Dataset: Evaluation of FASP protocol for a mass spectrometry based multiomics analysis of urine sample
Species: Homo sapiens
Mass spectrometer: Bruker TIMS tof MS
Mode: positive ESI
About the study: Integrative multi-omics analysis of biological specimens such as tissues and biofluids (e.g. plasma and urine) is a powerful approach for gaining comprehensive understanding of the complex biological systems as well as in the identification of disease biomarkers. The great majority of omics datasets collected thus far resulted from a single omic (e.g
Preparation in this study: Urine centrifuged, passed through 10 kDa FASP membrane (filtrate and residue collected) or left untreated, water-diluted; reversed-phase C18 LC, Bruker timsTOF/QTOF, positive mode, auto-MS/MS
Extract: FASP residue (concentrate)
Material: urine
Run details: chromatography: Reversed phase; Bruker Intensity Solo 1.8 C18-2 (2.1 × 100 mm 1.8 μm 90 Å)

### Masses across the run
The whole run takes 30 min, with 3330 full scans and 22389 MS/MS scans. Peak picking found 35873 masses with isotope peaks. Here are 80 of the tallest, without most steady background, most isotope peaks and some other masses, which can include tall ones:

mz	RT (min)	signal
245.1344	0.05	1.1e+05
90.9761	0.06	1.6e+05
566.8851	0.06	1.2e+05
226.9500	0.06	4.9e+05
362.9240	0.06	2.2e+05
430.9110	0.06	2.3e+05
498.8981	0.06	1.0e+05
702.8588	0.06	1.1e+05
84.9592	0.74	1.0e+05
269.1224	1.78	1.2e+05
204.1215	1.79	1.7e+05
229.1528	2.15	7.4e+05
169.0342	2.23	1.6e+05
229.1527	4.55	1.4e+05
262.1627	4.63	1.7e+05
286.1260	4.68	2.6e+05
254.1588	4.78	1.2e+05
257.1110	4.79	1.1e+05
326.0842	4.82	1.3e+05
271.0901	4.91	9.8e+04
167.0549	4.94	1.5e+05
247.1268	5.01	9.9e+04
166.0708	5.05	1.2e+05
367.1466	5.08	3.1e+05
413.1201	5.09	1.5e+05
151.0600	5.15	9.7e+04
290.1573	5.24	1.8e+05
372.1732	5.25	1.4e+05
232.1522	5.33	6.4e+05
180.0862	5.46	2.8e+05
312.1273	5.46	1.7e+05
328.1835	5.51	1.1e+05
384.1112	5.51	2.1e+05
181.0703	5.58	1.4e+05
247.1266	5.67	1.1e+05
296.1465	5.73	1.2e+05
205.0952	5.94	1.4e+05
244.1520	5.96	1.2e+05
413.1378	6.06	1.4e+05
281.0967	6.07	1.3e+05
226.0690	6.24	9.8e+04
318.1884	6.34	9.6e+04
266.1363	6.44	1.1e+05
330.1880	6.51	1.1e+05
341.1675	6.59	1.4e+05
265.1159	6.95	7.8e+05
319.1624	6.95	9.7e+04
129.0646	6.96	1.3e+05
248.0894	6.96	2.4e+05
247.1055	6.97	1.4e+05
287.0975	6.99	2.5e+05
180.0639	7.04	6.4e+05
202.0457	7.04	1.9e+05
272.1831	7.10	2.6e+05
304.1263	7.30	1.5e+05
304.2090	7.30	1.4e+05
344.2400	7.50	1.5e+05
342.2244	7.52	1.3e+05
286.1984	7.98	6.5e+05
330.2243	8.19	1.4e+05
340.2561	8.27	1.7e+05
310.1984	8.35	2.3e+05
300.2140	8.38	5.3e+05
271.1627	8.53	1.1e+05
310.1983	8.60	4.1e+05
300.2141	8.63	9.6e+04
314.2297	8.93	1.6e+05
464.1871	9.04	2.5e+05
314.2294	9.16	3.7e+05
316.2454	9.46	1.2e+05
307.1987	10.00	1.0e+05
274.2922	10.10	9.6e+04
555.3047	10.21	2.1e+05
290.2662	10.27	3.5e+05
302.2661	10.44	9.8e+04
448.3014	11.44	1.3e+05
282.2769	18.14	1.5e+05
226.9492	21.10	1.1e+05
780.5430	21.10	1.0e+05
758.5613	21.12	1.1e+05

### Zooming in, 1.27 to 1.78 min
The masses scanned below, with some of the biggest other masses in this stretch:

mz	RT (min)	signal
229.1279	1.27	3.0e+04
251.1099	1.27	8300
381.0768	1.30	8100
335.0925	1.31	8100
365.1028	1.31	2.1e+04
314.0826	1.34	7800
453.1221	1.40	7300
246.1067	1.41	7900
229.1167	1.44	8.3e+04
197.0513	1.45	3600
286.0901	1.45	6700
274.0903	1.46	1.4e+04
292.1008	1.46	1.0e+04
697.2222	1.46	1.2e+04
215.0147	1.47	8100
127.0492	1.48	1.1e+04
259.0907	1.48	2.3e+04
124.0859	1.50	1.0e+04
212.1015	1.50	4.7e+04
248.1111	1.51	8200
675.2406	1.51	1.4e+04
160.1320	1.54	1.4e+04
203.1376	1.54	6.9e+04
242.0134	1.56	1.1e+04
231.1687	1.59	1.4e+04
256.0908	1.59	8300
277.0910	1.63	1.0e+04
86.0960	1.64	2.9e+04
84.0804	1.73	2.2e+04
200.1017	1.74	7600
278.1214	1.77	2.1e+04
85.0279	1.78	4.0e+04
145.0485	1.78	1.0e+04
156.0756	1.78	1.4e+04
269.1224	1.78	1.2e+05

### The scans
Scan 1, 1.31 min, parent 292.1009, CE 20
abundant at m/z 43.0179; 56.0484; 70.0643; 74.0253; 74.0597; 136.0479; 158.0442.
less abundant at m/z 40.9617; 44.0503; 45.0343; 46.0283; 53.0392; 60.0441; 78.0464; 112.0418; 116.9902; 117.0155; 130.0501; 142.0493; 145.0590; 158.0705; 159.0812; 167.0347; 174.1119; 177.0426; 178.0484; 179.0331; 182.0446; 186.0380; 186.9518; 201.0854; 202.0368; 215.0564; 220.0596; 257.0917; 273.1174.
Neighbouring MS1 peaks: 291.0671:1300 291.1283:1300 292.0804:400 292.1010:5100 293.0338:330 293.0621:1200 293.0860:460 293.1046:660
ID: Neutral losses: C6H10O5 to 130.0501. Low-mass fragments fit 142.0493 C6H8NO3+, 74.0597 C3H8NO+, 70.0643 C4H8N+, 60.0441 C2H6NO+, 43.0179 C2H3O+.

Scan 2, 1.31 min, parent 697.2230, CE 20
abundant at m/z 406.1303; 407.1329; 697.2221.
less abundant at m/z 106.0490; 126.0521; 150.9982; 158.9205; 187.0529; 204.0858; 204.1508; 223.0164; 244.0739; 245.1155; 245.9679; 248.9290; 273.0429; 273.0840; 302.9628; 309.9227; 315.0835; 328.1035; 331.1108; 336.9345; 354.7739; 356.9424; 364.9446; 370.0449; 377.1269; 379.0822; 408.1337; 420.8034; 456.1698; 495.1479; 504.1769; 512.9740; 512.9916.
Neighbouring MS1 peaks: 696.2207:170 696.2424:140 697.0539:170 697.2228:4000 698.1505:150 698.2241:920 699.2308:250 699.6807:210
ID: C25H42N2NaO19+; most likely C25H42N2O19 as [M+Na]+. No structure assigned. This scan alone may not settle the call.
Chance of each structure for C25H42N2O19 [M+Na]+: 3'-SLN, CC(=O)NC1C(O)OC(CO)C(OC2OC(CO)C(O)C(OC3(C(=O)O)CC(O)C(NC(C)=O)C(C(O)C(O)CO)O3)C2O)C1O, p=7%; Adgggg, CC(=O)NC1C(O)CC(OC2C(O)C(CO)OC(OC3C(O)C(CO)OC(O)C3NC(C)=O)C2O)(C(=O)O)OC1C(O)C(O)CO, p=6%; CC(=O)NC1C(O)OC(CO)C(OC2OC(CO)C(OC3(C(=O)O)CC(O)C(NC(C)=O)C(C(O)C(O)CO)O3)C(O)C2O)C1O, p=5%; 6'-SLN, CC(=O)NC1C(O)OC(CO)C(OC2OC(COC3(C(=O)O)CC(O)C(NC(C)=O)C(C(O)C(O)CO)O3)C(O)C(O)C2O)C1O, p=4%; not listed, p=78%
Fragment ions: 106.0490 = C3H8NO3+; 126.0521 = C4H9NNaO2+; 204.0858 = C8H14NO5+; 244.0739 = C17H10NO+; 245.1155 = C15H17O3+; 273.0840 = C14H13N2O4+; 315.0835 = C17H15O6+; 331.1108 = C13H19N2O8+; 697.2221 = C25H42N2NaO19+ (precursor)

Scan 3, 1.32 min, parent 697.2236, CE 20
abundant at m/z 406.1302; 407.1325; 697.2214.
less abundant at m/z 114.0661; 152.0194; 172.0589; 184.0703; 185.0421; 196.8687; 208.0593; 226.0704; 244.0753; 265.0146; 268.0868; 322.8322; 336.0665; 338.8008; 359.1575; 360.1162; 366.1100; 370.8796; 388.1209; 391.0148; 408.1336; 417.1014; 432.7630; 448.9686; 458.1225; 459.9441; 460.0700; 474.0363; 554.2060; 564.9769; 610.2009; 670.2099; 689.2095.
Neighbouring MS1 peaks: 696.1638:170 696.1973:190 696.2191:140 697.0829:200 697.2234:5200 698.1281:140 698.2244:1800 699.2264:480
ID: C25H42N2NaO19+; most likely C25H42N2O19 as [M+Na]+. No structure assigned. This scan alone may not settle the call.
Chance of each structure for C25H42N2O19 [M+Na]+: Adgggg, CC(=O)NC1C(O)CC(OC2C(O)C(CO)OC(OC3C(O)C(CO)OC(O)C3NC(C)=O)C2O)(C(=O)O)OC1C(O)C(O)CO, p=15%; CC(=O)NC(C=O)C(O)C(OC1OC(COC2(C(=O)O)CC(O)C(NC(C)=O)C(C(O)C(O)CO)O2)C(O)C(O)C1O)C(O)CO, p=9%; CC(=O)NC(C=O)C(OC1OC(CO)C(O)C(OC2(C(=O)O)CC(O)C(NC(C)=O)C(C(O)C(O)CO)O2)C1O)C(O)C(O)CO, p=5%; not listed, p=71%
Fragment ions: 172.0589 = C7H10NO4+; 208.0593 = C10H10NO4+; 265.0146 = C6H10NaO10+; 336.0665 = C13H15NNaO8+; 359.1575 = C19H23N2O5+; 366.1100 = C24H16NO3+; 388.1209 = C16H22NO10+; 458.1225 = C17H25NNaO12+; 670.2099 = C24H41NNaO19+ loss of HCN; 697.2214 = C25H42N2NaO19+ (precursor)

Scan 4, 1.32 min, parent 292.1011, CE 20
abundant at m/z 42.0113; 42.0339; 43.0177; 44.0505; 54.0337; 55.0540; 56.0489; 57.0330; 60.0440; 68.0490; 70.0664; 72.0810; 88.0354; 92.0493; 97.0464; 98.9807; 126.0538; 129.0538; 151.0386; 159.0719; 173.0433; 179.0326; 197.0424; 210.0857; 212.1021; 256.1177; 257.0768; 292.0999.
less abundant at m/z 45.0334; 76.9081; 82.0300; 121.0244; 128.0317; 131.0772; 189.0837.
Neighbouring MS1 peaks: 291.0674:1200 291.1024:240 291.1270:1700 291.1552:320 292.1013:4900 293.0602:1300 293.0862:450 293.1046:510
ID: Low-mass fragments fit 173.0433 C7H9O5+, 129.0538 C6H9O3+, 126.0538 C6H8NO2+, 92.0493 C6H6N+, 68.0490 C4H6N+, 60.0440 C2H6NO+, 57.0330 C3H5O+, 56.0489 C3H6N+, 55.0540 C4H7+, 54.0337 C3H4N+, 45.0334 C2H5O+, 43.0177 C2H3O+, 42.0339 C2H4N+.

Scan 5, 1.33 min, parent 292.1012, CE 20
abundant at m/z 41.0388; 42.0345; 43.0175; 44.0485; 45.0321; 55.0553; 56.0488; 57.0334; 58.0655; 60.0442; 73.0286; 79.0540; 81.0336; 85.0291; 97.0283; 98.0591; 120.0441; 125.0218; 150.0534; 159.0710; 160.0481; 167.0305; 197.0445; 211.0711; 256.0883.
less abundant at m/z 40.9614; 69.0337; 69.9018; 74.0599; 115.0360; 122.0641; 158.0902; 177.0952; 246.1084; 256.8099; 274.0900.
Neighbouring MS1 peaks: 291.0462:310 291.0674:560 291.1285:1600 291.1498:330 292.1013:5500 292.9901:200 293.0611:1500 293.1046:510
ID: Low-mass fragments fit 98.0591 C5H8NO+, 79.0540 C6H7+, 74.0599 C3H8NO+, 60.0442 C2H6NO+, 57.0334 C3H5O+, 56.0488 C3H6N+, 43.0175 C2H3O+, 41.0388 C3H5+.

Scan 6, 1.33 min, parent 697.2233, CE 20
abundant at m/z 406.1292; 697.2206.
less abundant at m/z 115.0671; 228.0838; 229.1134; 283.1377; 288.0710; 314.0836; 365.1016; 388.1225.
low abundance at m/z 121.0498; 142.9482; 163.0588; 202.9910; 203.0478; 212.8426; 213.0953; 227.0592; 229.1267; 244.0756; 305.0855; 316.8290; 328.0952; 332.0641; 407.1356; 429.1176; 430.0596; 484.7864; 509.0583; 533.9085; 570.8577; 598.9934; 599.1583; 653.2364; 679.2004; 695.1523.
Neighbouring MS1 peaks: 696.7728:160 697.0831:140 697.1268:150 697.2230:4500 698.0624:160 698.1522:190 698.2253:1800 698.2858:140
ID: C25H42N2NaO19+; most likely C25H42N2O19 as [M+Na]+. No structure assigned. This scan alone may not settle the call.
Chance of each structure for C25H42N2O19 [M+Na]+: CC(=O)NC1C(O)OC(COC2(C(=O)O)CC(O)C(NC(C)=O)C(C(O)C(O)CO)O2)C(OC2OC(CO)C(O)C(O)C2O)C1O, p=12%; 6'-SLN, CC(=O)NC1C(O)OC(CO)C(OC2OC(COC3(C(=O)O)CC(O)C(NC(C)=O)C(C(O)C(O)CO)O3)C(O)C(O)C2O)C1O, p=5%; beta-Galp-(1->3)-[beta-Neup5Ac-(2->6)]-GalpNAc, CC(=O)NC1C(O)CC(OCC2OC(O)C(NC(C)=O)C(OC3OC(CO)C(O)C(O)C3O)C2O)(C(=O)O)OC1C(O)C(O)CO, p=4%; CC(=O)NC(C=O)C(O)C(OC1OC(COC2(C(=O)O)CC(O)C(NC(C)=O)C(C(O)C(O)CO)O2)C(O)C(O)C1O)C(O)CO, p=4%; CC(=O)NC1C(O)OC(CO)C(OC2OC(CO)C(OC3(C(=O)O)CC(O)C(NC(C)=O)C(C(O)C(O)CO)O3)C(O)C2O)C1O, p=4%; not listed, p=71%
Fragment ions: 163.0588 = C6H11O5+; 229.1134 = C8H18N2NaO4+; 283.1377 = C11H23O8+; 406.1292 = C14H25NNaO11+; 697.2206 = C25H42N2NaO19+ (precursor)

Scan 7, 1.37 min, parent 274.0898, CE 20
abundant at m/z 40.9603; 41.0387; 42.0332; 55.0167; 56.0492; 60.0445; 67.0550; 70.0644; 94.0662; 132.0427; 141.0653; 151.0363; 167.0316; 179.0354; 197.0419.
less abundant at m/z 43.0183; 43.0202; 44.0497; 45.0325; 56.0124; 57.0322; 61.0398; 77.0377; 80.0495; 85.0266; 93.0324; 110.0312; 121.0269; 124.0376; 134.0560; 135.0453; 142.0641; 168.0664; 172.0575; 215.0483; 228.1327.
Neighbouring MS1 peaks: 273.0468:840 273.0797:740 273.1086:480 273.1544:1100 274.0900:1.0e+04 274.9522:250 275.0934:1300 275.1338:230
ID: Ion formula probably C11H16NO7+. Likely class: Carboxylic acids and derivatives. May be an in-source fragment.
Fragment ions: 41.0387 = C3H5+; 42.0332 = C2H4N+; 43.0183 = C2H3O+; 44.0497 = C2H6N+; 45.0325 = C2H5O+; 55.0167 = C3H3O+; 56.0124 = C2H2NO+; 56.0492 = C3H6N+; 57.0322 = C3H5O+; 60.0445 = C2H6NO+; 70.0644 = C4H8N+; 77.0377 = C6H5+; 80.0495 = C5H6N+; 93.0324 = C6H5O+; 121.0269 = C7H5O2+; 124.0376 = C6H6NO2+; 132.0427 = C8H6NO+; 142.0641 = C10H8N+

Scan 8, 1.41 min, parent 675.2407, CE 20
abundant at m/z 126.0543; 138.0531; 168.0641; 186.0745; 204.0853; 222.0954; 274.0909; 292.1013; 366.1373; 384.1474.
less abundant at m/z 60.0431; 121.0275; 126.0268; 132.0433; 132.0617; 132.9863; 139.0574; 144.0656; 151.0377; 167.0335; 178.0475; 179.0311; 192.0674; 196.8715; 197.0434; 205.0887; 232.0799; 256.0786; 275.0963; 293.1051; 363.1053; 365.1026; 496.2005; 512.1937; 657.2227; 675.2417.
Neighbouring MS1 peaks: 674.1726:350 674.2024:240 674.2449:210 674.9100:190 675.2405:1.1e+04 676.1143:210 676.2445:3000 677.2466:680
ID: Elutes with scan 2, and the two masses fit one molecule, C25H42N2O19, as [M+Na]+ there and [M+H]+ here. 3'-SLN, CC(=O)NC1C(O)OC(CO)C(OC2OC(CO)C(O)C(OC3(C(=O)O)CC(O)C(NC(C)=O)C(C(O)C(O)CO)O3)C2O)C1O or a close isomer (C25H42N2O19, [M+H]+).
Fragment ions: 60.0431 = C2H6NO+; 121.0275 = C7H5O2+; 126.0543 = C6H8NO2+; 132.0433 = C8H6NO+; 132.9863 = C2HN2O5+; 138.0531 = C7H8NO2+; 151.0377 = C8H7O3+; 167.0335 = C8H7O4+; 168.0641 = C8H10NO3+; 186.0745 = C8H12NO4+; 197.0434 = C9H9O5+; 204.0853 = C8H14NO5+; 222.0954 = C8H16NO6+; 232.0799 = C9H14NO6+; 274.0909 = C11H16NO7+; 292.1013 = C11H18NO8+; 363.1053 = C18H19O8+; 366.1373 = C14H24NO10+; 384.1474 = C14H26NO11+; 496.2005 = C20H34NO13+; 512.1937 = C20H34NO14+; 675.2417 = C25H43N2O19+ (precursor)

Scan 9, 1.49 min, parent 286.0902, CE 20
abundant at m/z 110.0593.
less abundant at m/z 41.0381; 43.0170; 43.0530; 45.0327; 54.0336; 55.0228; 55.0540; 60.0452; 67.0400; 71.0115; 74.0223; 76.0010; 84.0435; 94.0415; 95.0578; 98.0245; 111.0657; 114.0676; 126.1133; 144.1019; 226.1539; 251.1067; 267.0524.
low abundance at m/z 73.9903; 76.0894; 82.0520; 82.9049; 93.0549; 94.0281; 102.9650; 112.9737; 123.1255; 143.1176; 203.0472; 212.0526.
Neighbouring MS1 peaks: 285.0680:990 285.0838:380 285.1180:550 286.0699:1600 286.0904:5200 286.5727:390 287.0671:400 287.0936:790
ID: Ion formula probably C12H16NO7+. This scan alone may not settle the call.
Chance of each structure for C12H15NO7 [M+H]+: Nc1ccc(OC2OC(C(=O)O)C(O)C(O)C2O)cc1, p=15%; Nc1ccccc1OC1OC(C(=O)O)C(O)C(O)C1O, p=9%; 6-(3-aminophenoxy)-3,4,5-trihydroxyoxane-2-carboxylic acid, Nc1cccc(OC2OC(C(=O)O)C(O)C(O)C2O)c1, p=4%; not listed, p=72%
Fragment ions: 41.0381 = C3H5+; 43.0170 = C2H3O+; 43.0530 = C3H7+; 45.0327 = C2H5O+; 54.0336 = C3H4N+; 55.0540 = C4H7+; 71.0115 = C3H3O2+; 74.0223 = C2H4NO2+; 84.0435 = C4H6NO+; 93.0549 = C3H9O3+; 94.0281 = C5H4NO+; 110.0593 = C6H8NO+

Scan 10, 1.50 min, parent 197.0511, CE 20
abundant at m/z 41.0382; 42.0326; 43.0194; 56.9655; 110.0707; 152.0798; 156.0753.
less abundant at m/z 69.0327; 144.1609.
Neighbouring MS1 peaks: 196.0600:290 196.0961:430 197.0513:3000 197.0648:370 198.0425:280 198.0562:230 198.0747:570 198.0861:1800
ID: Low-mass fragments fit 69.0327 C4H5O+, 41.0382 C3H5+.

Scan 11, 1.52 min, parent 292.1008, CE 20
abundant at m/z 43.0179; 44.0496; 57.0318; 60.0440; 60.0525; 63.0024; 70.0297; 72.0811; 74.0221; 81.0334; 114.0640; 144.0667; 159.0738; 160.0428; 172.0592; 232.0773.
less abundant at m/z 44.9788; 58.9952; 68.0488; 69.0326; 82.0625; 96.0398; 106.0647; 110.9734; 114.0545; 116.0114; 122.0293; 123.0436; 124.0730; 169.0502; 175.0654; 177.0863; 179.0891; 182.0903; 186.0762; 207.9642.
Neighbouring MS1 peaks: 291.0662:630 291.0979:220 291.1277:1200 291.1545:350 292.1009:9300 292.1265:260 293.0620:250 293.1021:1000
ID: Elutes with scan 8, whose fragments include this mass, so it may be a piece formed before the scan. From this scan alone: Ion formula probably C11H18NO8+. This scan alone may not settle the call.

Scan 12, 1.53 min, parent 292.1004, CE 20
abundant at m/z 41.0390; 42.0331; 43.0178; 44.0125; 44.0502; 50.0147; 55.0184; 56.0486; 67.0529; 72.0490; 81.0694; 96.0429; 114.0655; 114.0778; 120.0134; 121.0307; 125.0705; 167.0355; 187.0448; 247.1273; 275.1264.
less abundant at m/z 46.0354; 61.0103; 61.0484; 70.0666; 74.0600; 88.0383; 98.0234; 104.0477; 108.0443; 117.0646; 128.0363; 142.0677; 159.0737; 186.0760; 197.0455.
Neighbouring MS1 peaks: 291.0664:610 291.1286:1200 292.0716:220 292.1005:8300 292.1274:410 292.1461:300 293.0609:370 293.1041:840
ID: Comes out with scan 8, which has this ion among its fragments, so it may be a piece broken off in the ion source. Without that clue: Ion formula probably C11H18NO8+. This scan alone may not settle the call.

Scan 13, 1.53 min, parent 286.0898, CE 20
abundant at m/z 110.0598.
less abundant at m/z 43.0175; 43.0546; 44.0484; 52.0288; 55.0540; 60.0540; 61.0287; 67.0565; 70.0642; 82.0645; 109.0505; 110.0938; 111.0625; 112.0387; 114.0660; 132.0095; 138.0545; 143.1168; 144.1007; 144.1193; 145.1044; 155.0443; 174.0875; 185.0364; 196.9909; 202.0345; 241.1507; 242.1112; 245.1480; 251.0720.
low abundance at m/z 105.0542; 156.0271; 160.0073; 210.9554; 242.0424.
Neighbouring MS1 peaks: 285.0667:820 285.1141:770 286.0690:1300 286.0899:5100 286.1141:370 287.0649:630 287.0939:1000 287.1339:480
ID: Ion formula probably C12H16NO7+. This scan alone may not settle the call.
Chance of each structure for C12H15NO7 [M+H]+: Nc1ccc(OC2OC(C(=O)O)C(O)C(O)C2O)cc1, p=15%; Nc1ccccc1OC1OC(C(=O)O)C(O)C(O)C1O, p=7%; not listed, p=78%
Fragment ions: 43.0175 = C2H3O+; 43.0546 = C3H7+; 44.0484 = C2H6N+; 55.0540 = C4H7+; 61.0287 = C2H5O2+; 70.0642 = C4H8N+; 82.0645 = C5H8N+; 105.0542 = C4H9O3+; 109.0505 = C6H7NO+•; 110.0598 = C6H8NO+; 112.0387 = C5H6NO2+; 138.0545 = C7H8NO2+; 156.0271 = C6H6NO4+

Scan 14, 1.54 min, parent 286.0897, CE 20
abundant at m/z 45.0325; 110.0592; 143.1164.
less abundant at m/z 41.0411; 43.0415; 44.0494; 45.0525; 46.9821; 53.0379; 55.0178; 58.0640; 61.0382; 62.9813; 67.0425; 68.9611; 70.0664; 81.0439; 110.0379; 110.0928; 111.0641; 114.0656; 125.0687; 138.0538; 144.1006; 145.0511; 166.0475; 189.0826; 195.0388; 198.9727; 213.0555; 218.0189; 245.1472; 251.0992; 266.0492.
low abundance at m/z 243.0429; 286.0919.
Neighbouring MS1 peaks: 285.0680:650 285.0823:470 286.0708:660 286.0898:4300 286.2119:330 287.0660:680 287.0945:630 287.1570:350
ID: Ion formula probably C12H16NO7+. This scan alone may not settle the call.
Chance of each structure for C12H15NO7 [M+H]+: Nc1ccc(OC2OC(C(=O)O)C(O)C(O)C2O)cc1, p=15%; Nc1ccccc1OC1OC(C(=O)O)C(O)C(O)C1O, p=7%; not listed, p=78%
Fragment ions: 44.0494 = C2H6N+; 45.0325 = C2H5O+; 53.0379 = C4H5+; 55.0178 = C3H3O+; 58.0640 = C3H8N+; 110.0592 = C6H8NO+; 138.0538 = C7H8NO2+; 286.0919 = C12H16NO7+ (precursor)

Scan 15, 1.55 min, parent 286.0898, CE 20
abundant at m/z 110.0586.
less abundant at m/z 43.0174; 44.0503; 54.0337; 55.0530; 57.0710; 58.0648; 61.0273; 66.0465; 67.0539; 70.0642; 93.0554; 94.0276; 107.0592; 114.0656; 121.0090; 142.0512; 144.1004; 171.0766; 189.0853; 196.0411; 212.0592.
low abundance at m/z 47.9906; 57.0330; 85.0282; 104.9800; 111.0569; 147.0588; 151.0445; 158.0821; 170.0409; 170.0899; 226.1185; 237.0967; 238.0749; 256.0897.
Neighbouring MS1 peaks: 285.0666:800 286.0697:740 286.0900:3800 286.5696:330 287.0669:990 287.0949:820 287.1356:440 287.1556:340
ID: Ion formula probably C12H16NO7+. Likely class: Organooxygen compounds.
Chance of each structure for C12H15NO7 [M+H]+: Nc1ccc(OC2OC(C(=O)O)C(O)C(O)C2O)cc1, p=20%; Nc1ccccc1OC1OC(C(=O)O)C(O)C(O)C1O, p=9%; 6-(3-aminophenoxy)-3,4,5-trihydroxyoxane-2-carboxylic acid, Nc1cccc(OC2OC(C(=O)O)C(O)C(O)C2O)c1, p=5%; not listed, p=66%
Fragment ions: 43.0174 = C2H3O+; 54.0337 = C3H4N+; 55.0530 = C4H7+; 57.0330 = C3H5O+; 58.0648 = C3H8N+; 61.0273 = C2H5O2+; 67.0539 = C5H7+; 70.0642 = C4H8N+; 85.0282 = C4H5O2+; 94.0276 = C5H4NO+; 110.0586 = C6H8NO+

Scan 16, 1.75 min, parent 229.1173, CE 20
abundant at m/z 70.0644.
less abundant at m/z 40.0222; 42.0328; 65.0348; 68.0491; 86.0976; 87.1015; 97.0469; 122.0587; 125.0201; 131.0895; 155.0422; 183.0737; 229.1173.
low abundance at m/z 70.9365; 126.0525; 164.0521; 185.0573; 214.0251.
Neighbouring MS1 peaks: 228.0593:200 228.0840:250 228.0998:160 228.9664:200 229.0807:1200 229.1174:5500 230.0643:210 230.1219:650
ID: Low-mass fragments fit 122.0587 C7H8NO+, 70.0644 C4H8N+, 68.0491 C4H6N+.

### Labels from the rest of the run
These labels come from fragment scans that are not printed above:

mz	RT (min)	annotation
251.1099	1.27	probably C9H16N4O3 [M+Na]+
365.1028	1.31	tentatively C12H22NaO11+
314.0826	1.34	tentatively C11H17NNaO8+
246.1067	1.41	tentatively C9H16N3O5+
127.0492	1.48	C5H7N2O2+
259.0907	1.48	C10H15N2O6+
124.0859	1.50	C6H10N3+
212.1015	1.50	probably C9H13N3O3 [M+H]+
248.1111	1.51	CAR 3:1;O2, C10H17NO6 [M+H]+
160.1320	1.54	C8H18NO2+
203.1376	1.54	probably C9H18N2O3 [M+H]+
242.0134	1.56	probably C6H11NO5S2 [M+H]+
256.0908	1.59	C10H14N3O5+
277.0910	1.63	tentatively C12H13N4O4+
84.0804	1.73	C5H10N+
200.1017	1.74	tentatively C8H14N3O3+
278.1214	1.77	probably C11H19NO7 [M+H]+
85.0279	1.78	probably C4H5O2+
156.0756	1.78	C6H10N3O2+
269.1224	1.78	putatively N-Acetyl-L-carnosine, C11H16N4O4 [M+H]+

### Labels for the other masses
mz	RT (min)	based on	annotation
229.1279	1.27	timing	probably [M+H]+ of the molecule that gives 251.1099 (C9H16N4O3)
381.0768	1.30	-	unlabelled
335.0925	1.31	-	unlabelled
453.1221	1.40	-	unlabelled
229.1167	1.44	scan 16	unlabelled
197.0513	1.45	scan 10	unlabelled
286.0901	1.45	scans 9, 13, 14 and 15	tentatively C12H16NO7+
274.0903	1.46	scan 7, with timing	C11H16NO7+, probably an in-source fragment of the molecule that gives 675.2406 (3'-SLN or an isomer)
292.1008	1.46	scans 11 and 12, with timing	C11H18NO8+, probably an in-source fragment of the molecule that gives 675.2406 (3'-SLN or an isomer)
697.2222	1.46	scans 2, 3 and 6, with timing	probably [M+Na]+ of the molecule that gives 675.2406 (3'-SLN or an isomer)
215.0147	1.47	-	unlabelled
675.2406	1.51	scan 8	3'-SLN or an isomer, C25H42N2O19 [M+H]+
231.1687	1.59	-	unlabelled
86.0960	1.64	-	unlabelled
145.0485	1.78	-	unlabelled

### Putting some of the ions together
- At 1.27 min, 2 masses probably come from one molecule, C9H16N4O3: 251.1099 [M+Na]+ and 229.1279 [M+H]+.
- At 1.51 min, 4 masses probably come from one molecule, 3'-SLN or an isomer (C25H42N2O19): 675.2406 [M+H]+, 697.2222 [M+Na]+, 274.0903 fragment and 292.1008 fragment.